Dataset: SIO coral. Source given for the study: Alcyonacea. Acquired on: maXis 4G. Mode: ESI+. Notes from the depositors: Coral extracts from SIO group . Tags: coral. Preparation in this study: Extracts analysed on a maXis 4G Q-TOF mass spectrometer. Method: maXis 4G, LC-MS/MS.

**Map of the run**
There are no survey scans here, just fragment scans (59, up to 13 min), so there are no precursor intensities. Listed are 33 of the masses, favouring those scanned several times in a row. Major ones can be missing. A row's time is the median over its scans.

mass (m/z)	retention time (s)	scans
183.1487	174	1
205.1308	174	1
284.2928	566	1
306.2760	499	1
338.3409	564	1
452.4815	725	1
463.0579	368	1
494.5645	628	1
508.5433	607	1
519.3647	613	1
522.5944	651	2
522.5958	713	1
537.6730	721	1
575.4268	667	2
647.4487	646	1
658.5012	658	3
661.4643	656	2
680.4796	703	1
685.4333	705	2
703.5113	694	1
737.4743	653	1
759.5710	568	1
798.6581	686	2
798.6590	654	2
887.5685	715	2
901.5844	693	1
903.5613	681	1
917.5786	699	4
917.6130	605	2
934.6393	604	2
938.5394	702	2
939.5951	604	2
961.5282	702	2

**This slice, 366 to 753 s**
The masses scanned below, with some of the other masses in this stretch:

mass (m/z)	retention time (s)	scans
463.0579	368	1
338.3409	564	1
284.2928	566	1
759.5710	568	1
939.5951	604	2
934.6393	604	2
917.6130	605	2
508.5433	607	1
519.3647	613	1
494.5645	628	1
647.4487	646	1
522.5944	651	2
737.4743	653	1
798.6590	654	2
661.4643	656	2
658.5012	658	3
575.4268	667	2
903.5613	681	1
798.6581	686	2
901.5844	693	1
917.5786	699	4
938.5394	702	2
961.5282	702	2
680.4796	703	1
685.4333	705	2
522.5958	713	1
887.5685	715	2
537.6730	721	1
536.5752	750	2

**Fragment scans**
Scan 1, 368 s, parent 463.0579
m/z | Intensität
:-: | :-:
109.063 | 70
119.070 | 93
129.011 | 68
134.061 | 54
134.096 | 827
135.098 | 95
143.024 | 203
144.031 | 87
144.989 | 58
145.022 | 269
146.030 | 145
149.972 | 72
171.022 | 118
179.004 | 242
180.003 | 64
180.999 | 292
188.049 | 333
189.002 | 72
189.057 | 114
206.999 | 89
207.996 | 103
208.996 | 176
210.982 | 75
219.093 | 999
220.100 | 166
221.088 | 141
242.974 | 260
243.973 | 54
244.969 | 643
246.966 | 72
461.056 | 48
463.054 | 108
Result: Small ions: 134.096 C9H12N+, 119.070 C5H11O3+.

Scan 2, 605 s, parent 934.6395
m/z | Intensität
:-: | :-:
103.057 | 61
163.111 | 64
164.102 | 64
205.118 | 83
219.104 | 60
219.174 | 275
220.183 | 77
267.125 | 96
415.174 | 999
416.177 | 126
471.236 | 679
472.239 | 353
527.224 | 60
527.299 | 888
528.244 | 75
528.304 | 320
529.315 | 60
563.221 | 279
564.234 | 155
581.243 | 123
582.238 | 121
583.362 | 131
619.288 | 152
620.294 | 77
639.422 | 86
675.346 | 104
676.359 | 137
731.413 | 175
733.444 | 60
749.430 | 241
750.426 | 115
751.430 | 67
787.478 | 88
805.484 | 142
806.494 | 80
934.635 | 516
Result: Tentatively CC(C)(C)c1cc(CCC(=O)OCC(CO)(COC(=O)CCc2cc(C(C)(C)C)c(O)c(C(C)(C)C)c2)COC(=O)CCc2cc(C(C)(C)C)c(O)c(C(C)(C)C)c2)cc(C(C)(C)C)c1O or a related isomer (C56H84O10, [M+NH4]+). Another ion of the same compound would help confirm this. Confidence 0.51.
Peak formulas, by exact mass: 934.635 = C56H88NO10+ precursor | 805.484 = C48H69O10+ | 676.359 = C40H52O9+• | 639.422 = C39H59O7+ | 583.362 = C35H51O7+ | 564.234 = C32H36O9+• | 529.315 = C31H45O7+ | 527.299 = C31H43O7+ | 527.224 = C29H35O9+ | 472.239 = C34H32O2+• | 471.236 = C27H35O7+ | 415.174 = C23H27O7+ | 219.174 = C15H23O+ | 163.111 = C11H15O+

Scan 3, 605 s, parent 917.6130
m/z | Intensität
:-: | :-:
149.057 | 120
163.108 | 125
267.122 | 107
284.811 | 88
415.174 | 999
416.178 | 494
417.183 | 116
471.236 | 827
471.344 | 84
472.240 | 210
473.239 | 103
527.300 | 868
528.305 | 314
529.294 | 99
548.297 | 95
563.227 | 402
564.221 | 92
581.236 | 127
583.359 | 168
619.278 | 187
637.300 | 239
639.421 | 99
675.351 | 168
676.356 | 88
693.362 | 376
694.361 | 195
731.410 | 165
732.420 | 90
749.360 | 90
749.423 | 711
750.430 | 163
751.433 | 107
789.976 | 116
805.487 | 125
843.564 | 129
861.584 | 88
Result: Appears at about the same time as scan 2, and the two masses fit one molecule, C56H84O10, as [M+NH4]+ there and [M+H]+ here. Tentatively CC(C)(C)c1cc(CCC(=O)OCC(CO)(COC(=O)CCc2cc(C(C)(C)C)c(O)c(C(C)(C)C)c2)COC(=O)CCc2cc(C(C)(C)C)c(O)c(C(C)(C)C)c2)cc(C(C)(C)C)c1O (C56H84O10, [M+H]+). Confidence 0.64.
Peak formulas, by exact mass: 861.584 = C53H81O9+ | 805.487 = C48H69O10+ | 750.430 = C44H62O10+• | 749.423 = C44H61O10+ | 731.410 = C44H59O9+ | 693.362 = C40H53O10+ | 675.351 = C40H51O9+ | 639.421 = C39H59O7+ | 637.300 = C36H45O10+ | 583.359 = C35H51O7+ | 581.236 = C32H37O10+ | 563.227 = C32H35O9+ | 529.294 = C34H41O5+ | 527.300 = C31H43O7+ | 471.344 = C30H47O4+ | 471.236 = C27H35O7+ | 415.174 = C23H27O7+ | 267.122 = C14H19O5+
Possible structures for C56H84O10 [M+H]+ (probability): 0.64 CC(C)(C)c1cc(CCC(=O)OCC(CO)(COC(=O)CCc2cc(C(C)(C)C)c(O)c(C(C)(C)C)c2)COC(=O)CCc2cc(C(C)(C)C)c(O)c(C(C)(C)C)c2)cc(C(C)(C)C)c1O | 0.36 not listed

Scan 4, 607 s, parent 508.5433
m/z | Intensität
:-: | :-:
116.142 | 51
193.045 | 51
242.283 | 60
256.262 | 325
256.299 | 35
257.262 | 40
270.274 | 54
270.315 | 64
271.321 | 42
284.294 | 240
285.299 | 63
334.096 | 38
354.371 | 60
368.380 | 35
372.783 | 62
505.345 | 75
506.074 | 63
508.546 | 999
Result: Tentatively N-hexadecyloctadecanamide, CCCCCCCCCCCCCCCCCC(=O)NCCCCCCCCCCCCCCCC or a related isomer (C34H69NO, [M+H]+). Confidence 0.51.
Peak formulas, by exact mass: 508.546 = C34H70NO+ precursor | 354.371 = C23H48NO+ | 284.294 = C18H38NO+ | 270.315 = C18H40N+ | 256.299 = C17H38N+ | 256.262 = C16H34NO+ | 242.283 = C16H36N+

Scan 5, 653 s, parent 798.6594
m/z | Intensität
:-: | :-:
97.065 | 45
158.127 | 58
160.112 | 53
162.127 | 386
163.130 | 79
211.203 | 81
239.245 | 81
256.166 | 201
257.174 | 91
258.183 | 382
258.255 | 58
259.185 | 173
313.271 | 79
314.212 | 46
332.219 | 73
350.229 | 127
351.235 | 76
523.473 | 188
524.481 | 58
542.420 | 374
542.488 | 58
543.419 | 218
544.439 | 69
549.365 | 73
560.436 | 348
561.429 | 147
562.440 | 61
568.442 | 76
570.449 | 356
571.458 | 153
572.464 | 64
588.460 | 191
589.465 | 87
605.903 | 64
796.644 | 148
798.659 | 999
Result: Small ions: 162.127 C11H16N+, 160.112 C11H14N+, 97.065 C6H9O+.

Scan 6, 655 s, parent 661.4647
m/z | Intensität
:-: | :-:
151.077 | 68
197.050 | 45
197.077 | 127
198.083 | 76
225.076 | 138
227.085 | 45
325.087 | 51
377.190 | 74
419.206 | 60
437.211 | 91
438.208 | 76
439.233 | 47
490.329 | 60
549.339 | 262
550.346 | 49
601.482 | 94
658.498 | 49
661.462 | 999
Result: Ion C37H66NaO8+, likely [M+Na]+ of C37H66O8; structure open. A better scan would help confirm this. Confidence 0.81.
Peak formulas, by exact mass: 661.462 = C37H66NaO8+ precursor | 550.346 = C29H51NaO8+• | 549.339 = C29H50NaO8+ | 437.211 = C21H34NaO8+ | 377.190 = C19H30NaO6+ | 227.085 = C18H11+ | 225.076 = C11H13O5+ | 197.077 = C8H14NaO4+

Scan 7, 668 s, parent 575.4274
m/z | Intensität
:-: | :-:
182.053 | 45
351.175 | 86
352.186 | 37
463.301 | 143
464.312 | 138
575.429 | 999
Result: Ion formula probably C33H60NaO6+. Confidence 0.89.
Peak formulas, by exact mass: 575.429 = C33H60NaO6+ precursor | 463.301 = C25H44NaO6+ | 351.175 = C17H28NaO6+

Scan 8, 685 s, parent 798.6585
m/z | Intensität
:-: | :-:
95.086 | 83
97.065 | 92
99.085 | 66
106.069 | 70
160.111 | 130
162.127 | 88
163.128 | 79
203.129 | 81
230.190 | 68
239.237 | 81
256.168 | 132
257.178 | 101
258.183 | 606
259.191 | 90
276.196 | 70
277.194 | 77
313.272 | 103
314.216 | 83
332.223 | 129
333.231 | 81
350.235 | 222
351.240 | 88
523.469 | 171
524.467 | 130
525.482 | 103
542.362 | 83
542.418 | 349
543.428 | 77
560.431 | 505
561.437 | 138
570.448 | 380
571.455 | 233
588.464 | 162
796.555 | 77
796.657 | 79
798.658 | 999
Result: Small ions: 162.127 C11H16N+, 160.111 C11H14N+, 97.065 C6H9O+, 95.086 C7H11+.

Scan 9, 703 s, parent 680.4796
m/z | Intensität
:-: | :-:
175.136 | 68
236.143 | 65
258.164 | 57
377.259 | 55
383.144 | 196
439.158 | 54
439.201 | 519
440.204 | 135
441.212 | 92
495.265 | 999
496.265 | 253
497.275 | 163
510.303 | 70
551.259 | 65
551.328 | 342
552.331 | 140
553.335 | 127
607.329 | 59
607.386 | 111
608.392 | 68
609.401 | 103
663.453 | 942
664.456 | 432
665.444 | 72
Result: Likely Tris(2,4-di-tert-butylphenyl)phosphate, CC(C)(C)c1ccc(OP(=O)(Oc2ccc(C(C)(C)C)cc2C(C)(C)C)Oc2ccc(C(C)(C)C)cc2C(C)(C)C)c(C(C)(C)C)c1 (C42H63O4P, [M+NH4]+). Confidence 0.83.
Peak formulas, by exact mass: 663.453 = C42H64O4P+ | 609.401 = C38H58O4P+ | 607.386 = C38H56O4P+ | 551.328 = C34H48O4P+ | 495.265 = C30H40O4P+ | 439.201 = C26H32O4P+ | 236.143 = C17H18N+
Possible structures for C42H63O4P [M+NH4]+ (probability): 0.83 Tris(2,4-di-tert-butylphenyl)phosphate, CC(C)(C)c1ccc(OP(=O)(Oc2ccc(C(C)(C)C)cc2C(C)(C)C)Oc2ccc(C(C)(C)C)cc2C(C)(C)C)c(C(C)(C)C)c1 | 0.17 not listed

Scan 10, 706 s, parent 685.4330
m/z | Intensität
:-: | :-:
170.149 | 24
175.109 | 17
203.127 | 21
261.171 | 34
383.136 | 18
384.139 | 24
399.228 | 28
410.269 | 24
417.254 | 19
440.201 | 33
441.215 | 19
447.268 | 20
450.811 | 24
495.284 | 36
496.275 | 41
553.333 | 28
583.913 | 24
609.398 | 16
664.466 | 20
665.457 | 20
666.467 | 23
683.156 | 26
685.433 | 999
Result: Appears at about the same time as scan 9, and the two masses fit one molecule, C42H63O4P, as [M+NH4]+ there and [M+Na]+ here. That would make the ion C42H63NaO4P+.

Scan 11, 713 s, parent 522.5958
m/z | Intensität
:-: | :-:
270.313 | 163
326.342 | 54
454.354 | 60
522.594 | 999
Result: Ion formula C36H76N+; adduct and structure open.

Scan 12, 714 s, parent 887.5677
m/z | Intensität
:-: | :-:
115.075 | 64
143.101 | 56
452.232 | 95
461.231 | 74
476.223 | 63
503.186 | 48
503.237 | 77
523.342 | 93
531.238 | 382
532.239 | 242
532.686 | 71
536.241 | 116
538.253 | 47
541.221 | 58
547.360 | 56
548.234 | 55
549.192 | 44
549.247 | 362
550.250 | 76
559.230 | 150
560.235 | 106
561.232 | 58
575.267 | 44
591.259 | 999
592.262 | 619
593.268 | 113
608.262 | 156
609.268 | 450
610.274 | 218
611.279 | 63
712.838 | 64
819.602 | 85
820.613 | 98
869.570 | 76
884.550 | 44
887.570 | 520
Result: Ion formula probably C55H75N4O6+. A better scan would help confirm this. Confidence 0.69.
Peak formulas, by exact mass: 887.570 = C55H75N4O6+ precursor | 609.268 = C35H37N4O6+ | 608.262 = C35H36N4O6+• | 591.259 = C35H35N4O5+ | 559.230 = C34H31N4O4+ | 549.247 = C33H33N4O4+ | 536.241 = C34H34NO5+ | 531.238 = C33H31N4O3+ | 503.186 = C33H27O5+ | 452.232 = C29H30N3O2+ | 115.075 = C6H11O2+
Possible structures for C55H74N4O6 [M+H]+ (probability): 0.24 Bacteriochlorophyll B, CC=C1c2cc3[nH]c4c(c3C)C(=O)C(C(=O)OC)c4c3nc(cc4[nH]c(cc(n2)C1C)c(C(C)=O)c4C)C(C)C3CCC(=O)OCC=C(C)CCCC(C)CCCC(C)CCCC(C)C | 0.03 C=Cc1c2[nH]c(c1C)C=C1NC(=C3c4[nH]c(c(C)c4C(=O)C3C(=O)OC)C=c3[nH]c(c(C=O)c3CC)=C2)C(CCC(=O)OCC=C(C)CCCC(C)CCCC(C)CCCC(C)C)C1C | 0.73 not listed

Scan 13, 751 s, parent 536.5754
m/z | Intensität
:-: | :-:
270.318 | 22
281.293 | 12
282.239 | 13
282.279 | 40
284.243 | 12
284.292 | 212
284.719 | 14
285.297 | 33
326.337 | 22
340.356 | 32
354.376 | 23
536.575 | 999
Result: Ion formula C36H74NO+; adduct and structure open. A better scan would help confirm this. Confidence 0.93.
Peak formulas, by exact mass: 536.575 = C36H74NO+ precursor | 340.356 = C22H46NO+ | 284.292 = C18H38NO+ | 282.279 = C18H36NO+
Possible structures for C36H73NO [M+H]+ (probability): 0.24 N-octadecyloctadecanamide, CCCCCCCCCCCCCCCCCCNC(=O)CCCCCCCCCCCCCCCCC | 0.07 16-methyl-N-(16-methylheptadecyl)heptadecanamide, CC(C)CCCCCCCCCCCCCCCNC(=O)CCCCCCCCCCCCCCC(C)C | 0.69 not listed

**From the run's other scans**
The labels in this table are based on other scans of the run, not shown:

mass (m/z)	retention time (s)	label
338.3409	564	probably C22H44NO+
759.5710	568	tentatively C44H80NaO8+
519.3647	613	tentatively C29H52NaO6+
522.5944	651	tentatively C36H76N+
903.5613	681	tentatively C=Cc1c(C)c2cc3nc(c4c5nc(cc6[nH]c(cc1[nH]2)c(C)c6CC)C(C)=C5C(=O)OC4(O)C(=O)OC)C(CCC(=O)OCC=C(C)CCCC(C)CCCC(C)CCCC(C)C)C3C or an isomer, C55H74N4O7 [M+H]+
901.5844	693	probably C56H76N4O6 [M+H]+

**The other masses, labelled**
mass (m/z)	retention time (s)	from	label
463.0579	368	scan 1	unknown
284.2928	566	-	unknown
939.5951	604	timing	probably [M+Na]+ of the molecule that gives 917.6130 (C56H84O10), usually a lab contaminant
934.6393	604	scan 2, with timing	probably [M+NH4]+ of the molecule that gives 917.6130 (C56H84O10), usually a lab contaminant
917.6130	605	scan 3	tentatively CC(C)(C)c1cc(CCC(=O)OCC(CO)(COC(=O)CCc2cc(C(C)(C)C)c(O)c(C(C)(C)C)c2)COC(=O)CCc2cc(C(C)(C)C)c(O)c(C(C)(C)C)c2)cc(C(C)(C)C)c1O, C56H84O10 [M+H]+, usually a lab contaminant
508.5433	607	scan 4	tentatively N-hexadecyloctadecanamide or an isomer, C34H69NO [M+H]+
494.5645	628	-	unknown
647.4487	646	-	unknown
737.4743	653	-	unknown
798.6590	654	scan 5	unknown
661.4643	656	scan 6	probably C37H66O8 [M+Na]+
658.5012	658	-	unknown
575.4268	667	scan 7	tentatively C33H60NaO6+
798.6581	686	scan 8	unknown
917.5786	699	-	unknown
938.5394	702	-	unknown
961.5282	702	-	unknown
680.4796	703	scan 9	likely Tris(2,4-di-tert-butylphenyl)phosphate, C42H63O4P [M+NH4]+, usually a lab contaminant
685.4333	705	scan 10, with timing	probably [M+Na]+ of the molecule that gives 680.4796 (likely Tris(2,4-di-tert-butylphenyl)phosphate), usually a lab contaminant
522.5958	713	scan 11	probably C36H76N+
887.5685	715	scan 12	tentatively C55H75N4O6+
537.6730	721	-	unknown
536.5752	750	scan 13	probably C36H74NO+

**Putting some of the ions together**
- At 605 s, 3 masses probably come from one molecule, tentatively CC(C)(C)c1cc(CCC(=O)OCC(CO)(COC(=O)CCc2cc(C(C)(C)C)c(O)c(C(C)(C)C)c2)COC(=O)CCc2cc(C(C)(C)C)c(O)c(C(C)(C)C)c2)cc(C(C)(C)C)c1O (C56H84O10), usually a lab contaminant: 917.6130 [M+H]+, 939.5951 [M+Na]+ and 934.6393 [M+NH4]+.
- At 703 s, 2 masses probably come from one molecule, likely Tris(2,4-di-tert-butylphenyl)phosphate (C42H63O4P), usually a lab contaminant: 680.4796 [M+NH4]+ and 685.4333 [M+Na]+.